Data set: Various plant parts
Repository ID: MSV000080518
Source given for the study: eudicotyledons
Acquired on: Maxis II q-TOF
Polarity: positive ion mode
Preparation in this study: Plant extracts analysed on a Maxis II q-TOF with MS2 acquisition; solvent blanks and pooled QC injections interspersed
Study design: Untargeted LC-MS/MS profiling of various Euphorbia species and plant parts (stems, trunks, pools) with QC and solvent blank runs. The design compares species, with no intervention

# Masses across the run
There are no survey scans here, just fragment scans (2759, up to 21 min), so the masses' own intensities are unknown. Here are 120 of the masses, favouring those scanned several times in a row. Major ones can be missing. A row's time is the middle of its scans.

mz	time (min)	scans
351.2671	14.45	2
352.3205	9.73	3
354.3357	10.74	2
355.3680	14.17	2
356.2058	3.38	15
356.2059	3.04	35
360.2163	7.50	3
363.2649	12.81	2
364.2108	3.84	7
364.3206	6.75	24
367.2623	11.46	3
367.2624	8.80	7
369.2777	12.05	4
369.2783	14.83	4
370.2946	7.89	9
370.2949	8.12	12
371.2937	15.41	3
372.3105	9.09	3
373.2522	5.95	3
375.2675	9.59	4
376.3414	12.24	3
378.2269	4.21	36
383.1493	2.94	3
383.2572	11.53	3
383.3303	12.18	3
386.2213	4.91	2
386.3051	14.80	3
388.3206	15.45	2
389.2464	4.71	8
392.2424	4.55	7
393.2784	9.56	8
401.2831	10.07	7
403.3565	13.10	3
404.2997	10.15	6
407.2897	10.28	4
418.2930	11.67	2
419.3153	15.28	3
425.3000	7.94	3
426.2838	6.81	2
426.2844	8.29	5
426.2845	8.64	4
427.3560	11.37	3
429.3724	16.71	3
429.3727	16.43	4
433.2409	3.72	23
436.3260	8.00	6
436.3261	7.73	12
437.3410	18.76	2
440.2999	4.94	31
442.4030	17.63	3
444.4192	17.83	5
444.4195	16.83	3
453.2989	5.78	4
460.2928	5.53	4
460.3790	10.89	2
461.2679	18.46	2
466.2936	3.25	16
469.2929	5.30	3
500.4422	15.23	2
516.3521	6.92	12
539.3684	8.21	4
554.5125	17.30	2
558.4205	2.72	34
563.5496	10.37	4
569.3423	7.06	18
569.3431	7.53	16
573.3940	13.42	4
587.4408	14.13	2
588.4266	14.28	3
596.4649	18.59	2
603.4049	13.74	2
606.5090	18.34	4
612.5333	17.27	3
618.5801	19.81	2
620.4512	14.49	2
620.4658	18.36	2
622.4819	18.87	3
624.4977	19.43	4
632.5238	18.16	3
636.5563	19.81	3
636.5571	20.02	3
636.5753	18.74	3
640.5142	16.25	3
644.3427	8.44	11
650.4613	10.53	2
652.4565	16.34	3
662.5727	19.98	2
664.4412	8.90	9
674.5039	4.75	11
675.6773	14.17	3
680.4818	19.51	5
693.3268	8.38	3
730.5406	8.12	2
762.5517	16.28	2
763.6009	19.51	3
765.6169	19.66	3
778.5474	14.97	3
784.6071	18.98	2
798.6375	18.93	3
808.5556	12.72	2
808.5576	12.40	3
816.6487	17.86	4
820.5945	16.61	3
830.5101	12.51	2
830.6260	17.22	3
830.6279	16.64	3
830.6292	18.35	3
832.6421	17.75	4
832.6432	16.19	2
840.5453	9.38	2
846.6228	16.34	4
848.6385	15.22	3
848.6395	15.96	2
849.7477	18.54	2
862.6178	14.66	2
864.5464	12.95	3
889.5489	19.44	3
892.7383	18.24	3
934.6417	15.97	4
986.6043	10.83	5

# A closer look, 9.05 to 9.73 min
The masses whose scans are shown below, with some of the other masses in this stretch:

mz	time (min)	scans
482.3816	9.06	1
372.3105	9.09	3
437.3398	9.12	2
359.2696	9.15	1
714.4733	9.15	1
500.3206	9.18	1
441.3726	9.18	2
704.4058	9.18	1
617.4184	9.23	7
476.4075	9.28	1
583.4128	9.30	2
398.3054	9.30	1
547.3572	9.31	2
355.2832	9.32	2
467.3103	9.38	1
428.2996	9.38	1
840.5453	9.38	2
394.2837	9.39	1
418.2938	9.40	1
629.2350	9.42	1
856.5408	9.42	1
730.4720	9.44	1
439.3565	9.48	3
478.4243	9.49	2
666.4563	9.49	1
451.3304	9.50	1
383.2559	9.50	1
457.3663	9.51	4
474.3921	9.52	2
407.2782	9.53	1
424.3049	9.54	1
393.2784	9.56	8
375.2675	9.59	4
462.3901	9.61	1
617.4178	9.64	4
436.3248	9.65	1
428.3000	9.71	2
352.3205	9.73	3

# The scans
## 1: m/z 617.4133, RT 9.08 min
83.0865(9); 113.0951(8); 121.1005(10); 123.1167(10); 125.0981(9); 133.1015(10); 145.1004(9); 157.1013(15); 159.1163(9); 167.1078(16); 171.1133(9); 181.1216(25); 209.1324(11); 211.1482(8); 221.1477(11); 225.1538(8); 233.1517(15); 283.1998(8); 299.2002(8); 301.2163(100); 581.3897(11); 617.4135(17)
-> Neutral losses: 2 H2O to 581.3897. Fragments with one fitting formula: 159.1163 C12H15+, 157.1013 C12H13+, 145.1004 C11H13+.

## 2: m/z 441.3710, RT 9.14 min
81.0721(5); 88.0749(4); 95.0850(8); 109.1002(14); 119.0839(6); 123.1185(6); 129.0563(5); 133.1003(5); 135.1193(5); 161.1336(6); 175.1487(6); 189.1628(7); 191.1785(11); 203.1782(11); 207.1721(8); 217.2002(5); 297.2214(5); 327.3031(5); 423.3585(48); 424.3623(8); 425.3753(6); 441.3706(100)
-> Ion formula C30H49O2+; adduct and structure open.

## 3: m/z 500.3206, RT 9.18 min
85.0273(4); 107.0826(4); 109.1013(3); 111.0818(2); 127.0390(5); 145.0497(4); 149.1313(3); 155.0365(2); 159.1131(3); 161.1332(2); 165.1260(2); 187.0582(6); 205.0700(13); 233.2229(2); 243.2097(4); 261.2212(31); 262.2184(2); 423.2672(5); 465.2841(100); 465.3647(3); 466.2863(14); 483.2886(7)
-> Tentative composition C26H46NO8+.
Peaks: 127.0390 C6H7O3+; 205.0700 C8H13O6+; 261.2212 C18H29O+; 465.2841 C26H41O7+ (loss of H2O + NH3)

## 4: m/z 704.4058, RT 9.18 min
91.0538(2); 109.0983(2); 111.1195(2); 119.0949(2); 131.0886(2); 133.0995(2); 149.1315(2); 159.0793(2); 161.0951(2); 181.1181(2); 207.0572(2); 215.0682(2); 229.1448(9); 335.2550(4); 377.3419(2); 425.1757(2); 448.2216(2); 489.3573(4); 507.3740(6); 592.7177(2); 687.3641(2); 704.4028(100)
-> Fragments with one fitting formula: 91.0538 C7H7+. Possible markers: 91.0538 (benzyl or tropylium).

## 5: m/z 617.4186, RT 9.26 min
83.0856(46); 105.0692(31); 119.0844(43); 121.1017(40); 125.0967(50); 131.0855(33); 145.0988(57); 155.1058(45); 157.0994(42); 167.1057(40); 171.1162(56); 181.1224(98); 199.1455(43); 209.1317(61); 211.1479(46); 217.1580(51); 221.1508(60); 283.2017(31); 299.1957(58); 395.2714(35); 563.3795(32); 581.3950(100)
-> Ion C40H57O5+, likely [M+H]+ of C40H56O5; structure open.

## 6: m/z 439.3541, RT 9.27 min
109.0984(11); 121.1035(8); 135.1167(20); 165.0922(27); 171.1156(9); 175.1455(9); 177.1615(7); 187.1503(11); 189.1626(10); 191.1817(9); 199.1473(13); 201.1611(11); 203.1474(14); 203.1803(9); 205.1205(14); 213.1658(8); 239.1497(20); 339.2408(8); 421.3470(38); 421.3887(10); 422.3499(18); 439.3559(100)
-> Ion formula C30H47O2+; adduct and structure open. A better scan would help confirm this.

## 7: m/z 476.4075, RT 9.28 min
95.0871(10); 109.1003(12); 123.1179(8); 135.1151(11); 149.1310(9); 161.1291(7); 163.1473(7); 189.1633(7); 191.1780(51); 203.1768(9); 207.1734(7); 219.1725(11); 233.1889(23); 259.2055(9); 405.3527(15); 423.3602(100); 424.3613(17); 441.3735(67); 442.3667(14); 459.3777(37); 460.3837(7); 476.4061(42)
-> Ion C30H54NO3+, likely [M+NH4]+ of C30H50O3; structure open. A better scan would help confirm this.
Peaks: 109.1003 C8H13+; 163.1473 C12H19+; 189.1633 C14H21+; 191.1780 C14H23+; 207.1734 C14H23O+; 219.1725 C15H23O+; 233.1889 C16H25O+; 259.2055 C18H27O+; 423.3602 C30H47O+ (loss of 2 H2O + NH3); 442.3667 C29H48NO2+; 476.4061 precursor

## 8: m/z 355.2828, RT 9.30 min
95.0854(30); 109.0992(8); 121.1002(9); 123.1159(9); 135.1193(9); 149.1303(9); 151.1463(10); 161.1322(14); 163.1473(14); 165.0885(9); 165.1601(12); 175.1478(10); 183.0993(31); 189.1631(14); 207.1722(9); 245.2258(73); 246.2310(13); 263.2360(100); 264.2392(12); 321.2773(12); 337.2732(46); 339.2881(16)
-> [M+H]+ of C21H38O4. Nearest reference: MG 18:2; the fit is partial. Compound class: monoacylglycerol.
Peaks: 95.0854 C7H11+; 163.1473 C12H19+; 189.1631 C14H21+; 245.2258 C18H29+; 263.2360 C18H31O+ (loss of C3H8O3); 337.2732 C21H37O3+ (loss of H2O)

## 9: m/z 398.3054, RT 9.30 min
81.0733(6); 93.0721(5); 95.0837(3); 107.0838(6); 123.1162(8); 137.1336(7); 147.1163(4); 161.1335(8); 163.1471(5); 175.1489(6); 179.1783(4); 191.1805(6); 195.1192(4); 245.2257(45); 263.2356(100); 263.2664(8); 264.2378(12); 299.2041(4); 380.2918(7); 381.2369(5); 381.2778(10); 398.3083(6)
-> Tentative composition C26H40NO2+.
Peaks: 163.1471 C12H19+; 179.1783 C13H23+; 245.2257 C18H29+; 263.2356 C18H31O+; 380.2918 C26H38NO+ (loss of H2O); 381.2778 C26H37O2+ (loss of NH3); 398.3083 precursor

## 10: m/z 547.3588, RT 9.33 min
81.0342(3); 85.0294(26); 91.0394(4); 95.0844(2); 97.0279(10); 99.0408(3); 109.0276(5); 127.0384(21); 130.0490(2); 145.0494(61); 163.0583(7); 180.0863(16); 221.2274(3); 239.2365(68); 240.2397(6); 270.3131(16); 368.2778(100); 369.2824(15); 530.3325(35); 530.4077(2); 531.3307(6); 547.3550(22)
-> Neutral losses: NH3 to 530.3325. Fragments with one fitting formula: 127.0384 C6H7O3+.

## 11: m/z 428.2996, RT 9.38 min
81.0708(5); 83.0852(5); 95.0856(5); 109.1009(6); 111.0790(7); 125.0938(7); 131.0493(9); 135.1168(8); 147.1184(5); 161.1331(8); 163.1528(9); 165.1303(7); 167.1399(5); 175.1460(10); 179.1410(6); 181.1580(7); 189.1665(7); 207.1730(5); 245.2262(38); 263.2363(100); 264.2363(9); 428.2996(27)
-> Tentative composition C23H42NO6+.
Peaks: 83.0852 C6H11+; 95.0856 C7H11+; 109.1009 C8H13+; 131.0493 C9H7O+; 181.1580 C12H21O+; 207.1730 C14H23O+; 245.2262 C18H29+; 263.2363 C18H31O+; 428.2996 precursor

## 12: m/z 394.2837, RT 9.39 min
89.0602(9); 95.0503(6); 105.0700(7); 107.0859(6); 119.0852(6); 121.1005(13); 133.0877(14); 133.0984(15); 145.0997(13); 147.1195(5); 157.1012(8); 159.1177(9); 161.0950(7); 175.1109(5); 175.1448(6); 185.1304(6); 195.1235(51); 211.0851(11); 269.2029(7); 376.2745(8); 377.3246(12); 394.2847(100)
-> Fragments with one fitting formula: 157.1012 C12H13+, 119.0852 C9H11+, 107.0859 C8H11+, 105.0700 C8H9+.

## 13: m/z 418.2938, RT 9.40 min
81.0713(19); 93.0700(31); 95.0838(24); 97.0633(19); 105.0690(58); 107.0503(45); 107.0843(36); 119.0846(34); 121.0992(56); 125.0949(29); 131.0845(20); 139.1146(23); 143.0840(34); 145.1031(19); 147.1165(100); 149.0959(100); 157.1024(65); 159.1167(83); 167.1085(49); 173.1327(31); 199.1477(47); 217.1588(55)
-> Ion formula C25H40NO4+; adduct and structure open.
Peaks: 93.0700 C7H9+; 105.0690 C8H9+; 107.0843 C8H11+; 119.0846 C9H11+; 125.0949 C8H13O+; 131.0845 C10H11+; 143.0840 C11H11+; 149.0959 C10H13O+; 159.1167 C12H15+; 199.1477 C15H19+; 217.1588 C15H21O+

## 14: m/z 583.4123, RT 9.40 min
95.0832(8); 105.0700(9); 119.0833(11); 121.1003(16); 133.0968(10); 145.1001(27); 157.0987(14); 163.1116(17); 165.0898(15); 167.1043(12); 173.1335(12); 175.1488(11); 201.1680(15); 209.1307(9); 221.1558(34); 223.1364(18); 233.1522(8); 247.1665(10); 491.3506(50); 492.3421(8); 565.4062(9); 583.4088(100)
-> Fragments with one fitting formula: 163.1116 C11H15O+, 145.1001 C11H13+, 105.0700 C8H9+.

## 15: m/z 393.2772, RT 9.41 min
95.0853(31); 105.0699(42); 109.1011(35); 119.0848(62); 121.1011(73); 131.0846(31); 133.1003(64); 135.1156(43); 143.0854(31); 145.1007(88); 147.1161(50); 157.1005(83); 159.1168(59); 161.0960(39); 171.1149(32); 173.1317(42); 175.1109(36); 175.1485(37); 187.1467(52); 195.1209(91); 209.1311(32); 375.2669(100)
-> Ion formula C27H37O2+; adduct and structure open.
Peaks: 95.0853 C7H11+; 105.0699 C8H9+; 109.1011 C8H13+; 119.0848 C9H11+; 131.0846 C10H11+; 143.0854 C11H11+; 145.1007 C11H13+; 157.1005 C12H13+; 159.1168 C12H15+; 161.0960 C11H13O+; 175.1109 C12H15O+; 187.1467 C14H19+; 209.1311 C16H17+; 375.2669 C27H35O+ (loss of H2O)

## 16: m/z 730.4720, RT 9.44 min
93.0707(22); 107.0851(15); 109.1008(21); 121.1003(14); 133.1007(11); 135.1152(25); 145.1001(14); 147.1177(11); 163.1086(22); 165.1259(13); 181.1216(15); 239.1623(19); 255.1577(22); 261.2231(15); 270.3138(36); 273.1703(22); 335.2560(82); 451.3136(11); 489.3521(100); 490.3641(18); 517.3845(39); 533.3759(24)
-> Tentative composition C38H68NO12+.
Peaks: 107.0851 C8H11+; 109.1008 C8H13+; 145.1001 C11H13+; 165.1259 C11H17O+; 181.1216 C11H17O2+; 239.1623 C14H23O3+; 255.1577 C14H23O4+; 270.3138 C18H40N+; 273.1703 C17H23NO2+•; 335.2560 C21H35O3+; 490.3641 C30H50O5+•; 517.3845 C32H53O5+

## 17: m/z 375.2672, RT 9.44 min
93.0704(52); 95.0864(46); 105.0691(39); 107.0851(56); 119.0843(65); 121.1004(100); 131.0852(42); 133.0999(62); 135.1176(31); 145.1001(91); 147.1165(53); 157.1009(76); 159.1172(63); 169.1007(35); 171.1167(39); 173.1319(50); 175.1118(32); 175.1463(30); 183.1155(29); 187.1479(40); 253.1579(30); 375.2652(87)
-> Tentative composition C27H35O+.
Chance of each structure: 3-hydroxy-10'-apo-alpha-carotenal, CC(C=CC=O)=CC=CC=C(C)C=CC=C(C)C=CC1C(C)=CC(O)CC1(C)C as [M+H-H2O]+ 0.13; CC(C=CC=O)=CC=CC=C(C)C=CC=C(C)C=CC1C(C)=CC=CC1(C)C as [M+H]+ (in silico) 0.09; other 0.78
Peaks: 93.0704 C7H9+; 105.0691 C8H9+; 107.0851 C8H11+; 119.0843 C9H11+; 131.0852 C10H11+; 145.1001 C11H13+; 157.1009 C12H13+; 159.1172 C12H15+; 169.1007 C13H13+; 171.1167 C13H15+; 175.1118 C12H15O+; 183.1155 C14H15+; 187.1479 C14H19+; 253.1579 C18H21O+; 375.2652 precursor

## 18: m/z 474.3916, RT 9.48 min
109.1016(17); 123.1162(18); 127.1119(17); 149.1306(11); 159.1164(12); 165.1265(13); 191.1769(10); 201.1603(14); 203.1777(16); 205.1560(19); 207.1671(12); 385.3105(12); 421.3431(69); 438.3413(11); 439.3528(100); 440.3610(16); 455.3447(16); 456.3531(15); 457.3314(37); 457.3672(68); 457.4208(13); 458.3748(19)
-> Tentative composition C30H52NO3+.

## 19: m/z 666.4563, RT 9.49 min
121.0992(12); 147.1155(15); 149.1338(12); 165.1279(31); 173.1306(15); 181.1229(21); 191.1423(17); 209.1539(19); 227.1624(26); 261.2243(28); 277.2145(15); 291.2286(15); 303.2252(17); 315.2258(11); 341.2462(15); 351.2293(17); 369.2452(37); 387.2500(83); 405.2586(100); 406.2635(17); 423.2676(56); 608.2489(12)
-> No confident match or formula.

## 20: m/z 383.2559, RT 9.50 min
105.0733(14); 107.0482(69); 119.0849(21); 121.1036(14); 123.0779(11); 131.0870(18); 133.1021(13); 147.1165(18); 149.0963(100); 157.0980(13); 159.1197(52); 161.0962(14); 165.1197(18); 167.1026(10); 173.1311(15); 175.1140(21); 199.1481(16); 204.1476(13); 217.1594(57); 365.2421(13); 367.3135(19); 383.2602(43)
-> Tentative composition C25H35O3+.

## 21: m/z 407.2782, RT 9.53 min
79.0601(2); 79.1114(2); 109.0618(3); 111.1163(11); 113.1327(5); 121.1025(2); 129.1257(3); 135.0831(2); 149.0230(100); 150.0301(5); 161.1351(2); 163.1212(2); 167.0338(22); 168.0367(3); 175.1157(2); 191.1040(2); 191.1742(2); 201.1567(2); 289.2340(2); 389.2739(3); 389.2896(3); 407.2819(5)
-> Ion C24H39O5+, likely [M+H]+ of C24H38O5; structure open. Class: Benzene and substituted derivatives.
Chance of each structure for C24H38O5 [M+H]+: CCCCC(CC)COC(=O)c1ccccc1C(=O)OCC(CC)CC(O)CC 0.05; CCCCCCCCOC(=O)c1ccccc1C(=O)OCCCCCCCCO (in silico) 0.05; other 0.90
Peaks: 111.1163 C8H15+; 113.1327 C8H17+; 149.0230 C8H5O3+; 167.0338 C8H7O4+; 407.2819 precursor

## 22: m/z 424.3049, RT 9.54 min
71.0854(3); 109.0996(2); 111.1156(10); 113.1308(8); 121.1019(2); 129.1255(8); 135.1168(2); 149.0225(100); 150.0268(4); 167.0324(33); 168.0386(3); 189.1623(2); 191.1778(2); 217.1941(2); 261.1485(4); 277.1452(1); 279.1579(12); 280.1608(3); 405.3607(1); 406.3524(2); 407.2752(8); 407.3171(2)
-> Elutes with scan 21, and together they fit one molecule, C24H38O5, as [M+H]+ there and [M+NH4]+ here. The ion is then C24H42NO5+.
Peaks: 111.1156 C8H15+; 149.0225 C8H5O3+; 167.0324 C8H7O4+; 279.1579 C16H23O4+

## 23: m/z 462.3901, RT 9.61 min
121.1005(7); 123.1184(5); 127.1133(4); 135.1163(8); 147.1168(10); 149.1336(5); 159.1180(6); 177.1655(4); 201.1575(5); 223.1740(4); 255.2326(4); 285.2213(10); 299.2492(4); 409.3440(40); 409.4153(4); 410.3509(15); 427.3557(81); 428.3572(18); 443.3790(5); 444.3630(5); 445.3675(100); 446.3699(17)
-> Ion C29H52NO3+, likely [M+NH4]+ of C29H48O3; structure open.
Peaks: 409.3440 C29H45O+ (loss of 2 H2O + NH3); 410.3509 C29H46O+•; 427.3557 C29H47O2+ (loss of H2O + NH3); 445.3675 C29H49O3+ (loss of NH3)

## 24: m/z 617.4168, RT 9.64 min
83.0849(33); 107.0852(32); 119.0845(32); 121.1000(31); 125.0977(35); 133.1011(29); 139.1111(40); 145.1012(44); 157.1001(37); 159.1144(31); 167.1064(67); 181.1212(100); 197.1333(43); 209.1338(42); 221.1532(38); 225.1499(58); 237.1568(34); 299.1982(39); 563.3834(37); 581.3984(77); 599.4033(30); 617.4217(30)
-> Ion C40H57O5+, likely [M+H]+ of C40H56O5; structure open. Class: Prenol lipids.
Peaks: 83.0849 C6H11+; 107.0852 C8H11+; 119.0845 C9H11+; 139.1111 C9H15O+; 145.1012 C11H13+; 157.1001 C12H13+; 167.1064 C10H15O2+; 181.1212 C11H17O2+; 221.1532 C14H21O2+; 299.1982 C20H27O2+; 581.3984 C40H53O3+ (loss of 2 H2O); 617.4217 precursor

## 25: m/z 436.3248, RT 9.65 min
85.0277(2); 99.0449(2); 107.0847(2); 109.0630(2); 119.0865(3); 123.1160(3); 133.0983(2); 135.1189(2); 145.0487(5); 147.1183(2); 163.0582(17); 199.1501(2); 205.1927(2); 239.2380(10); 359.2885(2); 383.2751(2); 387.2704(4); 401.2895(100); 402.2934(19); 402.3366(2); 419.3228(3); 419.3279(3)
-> Formula candidates: C22H46NO7+, score 0.19.

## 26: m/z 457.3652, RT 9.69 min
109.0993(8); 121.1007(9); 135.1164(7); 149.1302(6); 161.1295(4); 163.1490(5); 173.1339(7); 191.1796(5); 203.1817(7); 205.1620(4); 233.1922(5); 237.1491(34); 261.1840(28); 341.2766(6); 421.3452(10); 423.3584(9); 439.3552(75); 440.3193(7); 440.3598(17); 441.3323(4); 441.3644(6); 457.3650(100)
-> Ion formula C30H49O3+; adduct and structure open.
Chance of each structure for C30H48O3 [M+H]+: Bryonolic acid, CC1(C(=O)O)CCC2(C)CCC3(C)C4=C(CCC3(C)C2C1)C1(C)CCC(O)C(C)(C)C1CC4 0.07; Masticadienolic acid, CC(=CCCC(C)C1CCC2(C)C3=CCC4C(C)(C)C(O)CCC4(C)C3CCC12C)C(=O)O 0.04; other 0.89
Peaks: 191.1796 C14H23+; 261.1840 C17H25O2+; 421.3452 C30H45O+ (loss of 2 H2O); 439.3552 C30H47O2+ (loss of H2O); 457.3650 precursor

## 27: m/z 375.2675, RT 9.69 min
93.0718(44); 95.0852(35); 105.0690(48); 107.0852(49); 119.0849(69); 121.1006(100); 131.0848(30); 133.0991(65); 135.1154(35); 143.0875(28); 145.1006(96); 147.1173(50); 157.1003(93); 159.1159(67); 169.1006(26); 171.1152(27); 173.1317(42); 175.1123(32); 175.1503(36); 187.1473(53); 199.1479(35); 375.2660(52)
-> Tentative composition C27H35O+.
Chance of each structure: 3-hydroxy-10'-apo-alpha-carotenal, CC(C=CC=O)=CC=CC=C(C)C=CC=C(C)C=CC1C(C)=CC(O)CC1(C)C as [M+H-H2O]+ 0.13; CC(C=CC=O)=CC=CC=C(C)C=CC=C(C)C=CC1C(C)=CC=CC1(C)C as [M+H]+ (in silico) 0.09; other 0.78
Peaks: 95.0852 C7H11+; 105.0690 C8H9+; 107.0852 C8H11+; 119.0849 C9H11+; 131.0848 C10H11+; 145.1006 C11H13+; 157.1003 C12H13+; 159.1159 C12H15+; 169.1006 C13H13+; 187.1473 C14H19+; 199.1479 C15H19+; 375.2660 precursor

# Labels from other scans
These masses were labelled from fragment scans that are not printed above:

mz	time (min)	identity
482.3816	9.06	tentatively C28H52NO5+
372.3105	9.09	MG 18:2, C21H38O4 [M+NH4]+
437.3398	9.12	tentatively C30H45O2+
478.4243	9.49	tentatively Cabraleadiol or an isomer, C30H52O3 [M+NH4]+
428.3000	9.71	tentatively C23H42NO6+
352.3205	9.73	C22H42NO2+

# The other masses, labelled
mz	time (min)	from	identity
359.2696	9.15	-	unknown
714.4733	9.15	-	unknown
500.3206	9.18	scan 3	tentatively C26H46NO8+
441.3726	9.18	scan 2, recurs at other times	probably C30H49O2+ (perhaps background, or a peak's tail)
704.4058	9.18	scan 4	unknown
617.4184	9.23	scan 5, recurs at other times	probably C40H56O5 [M+H]+ (perhaps background, or a peak's tail)
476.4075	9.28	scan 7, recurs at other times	probably C30H50O3 [M+NH4]+ (perhaps background, or a peak's tail)
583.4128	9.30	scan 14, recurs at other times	unknown (perhaps background, or a peak's tail)
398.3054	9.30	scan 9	tentatively C26H40NO2+
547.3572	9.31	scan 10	unknown
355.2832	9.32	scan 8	tentatively MG 18:2 or an isomer, C21H38O4 [M+H]+
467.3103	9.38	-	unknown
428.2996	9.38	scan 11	tentatively C23H42NO6+
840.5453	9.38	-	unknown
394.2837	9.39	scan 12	unknown
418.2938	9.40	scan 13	C25H40NO4+
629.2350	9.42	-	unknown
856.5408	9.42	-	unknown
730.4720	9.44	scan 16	tentatively C38H68NO12+
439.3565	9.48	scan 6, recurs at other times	probably C30H47O2+ (perhaps background, or a peak's tail)
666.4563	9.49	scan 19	unknown
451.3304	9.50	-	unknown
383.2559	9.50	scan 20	tentatively C25H35O3+
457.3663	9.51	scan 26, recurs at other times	C30H49O3+ (perhaps background, or a peak's tail)
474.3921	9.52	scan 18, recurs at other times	tentatively C30H52NO3+ (perhaps background, or a peak's tail)
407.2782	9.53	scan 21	probably C24H38O5 [M+H]+
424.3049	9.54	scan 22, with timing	probably [M+NH4]+ of the molecule that gives 407.2782 (C24H38O5)
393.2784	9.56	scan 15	C27H37O2+
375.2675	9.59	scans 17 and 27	tentatively C27H35O+
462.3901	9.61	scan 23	probably C29H48O3 [M+NH4]+
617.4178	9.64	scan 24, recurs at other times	probably C40H56O5 [M+H]+ (perhaps background, or a peak's tail)
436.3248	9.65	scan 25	unknown

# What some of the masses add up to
- At 9.53 min, 2 masses probably come from one molecule, C24H38O5: 407.2782 [M+H]+ and 424.3049 [M+NH4]+.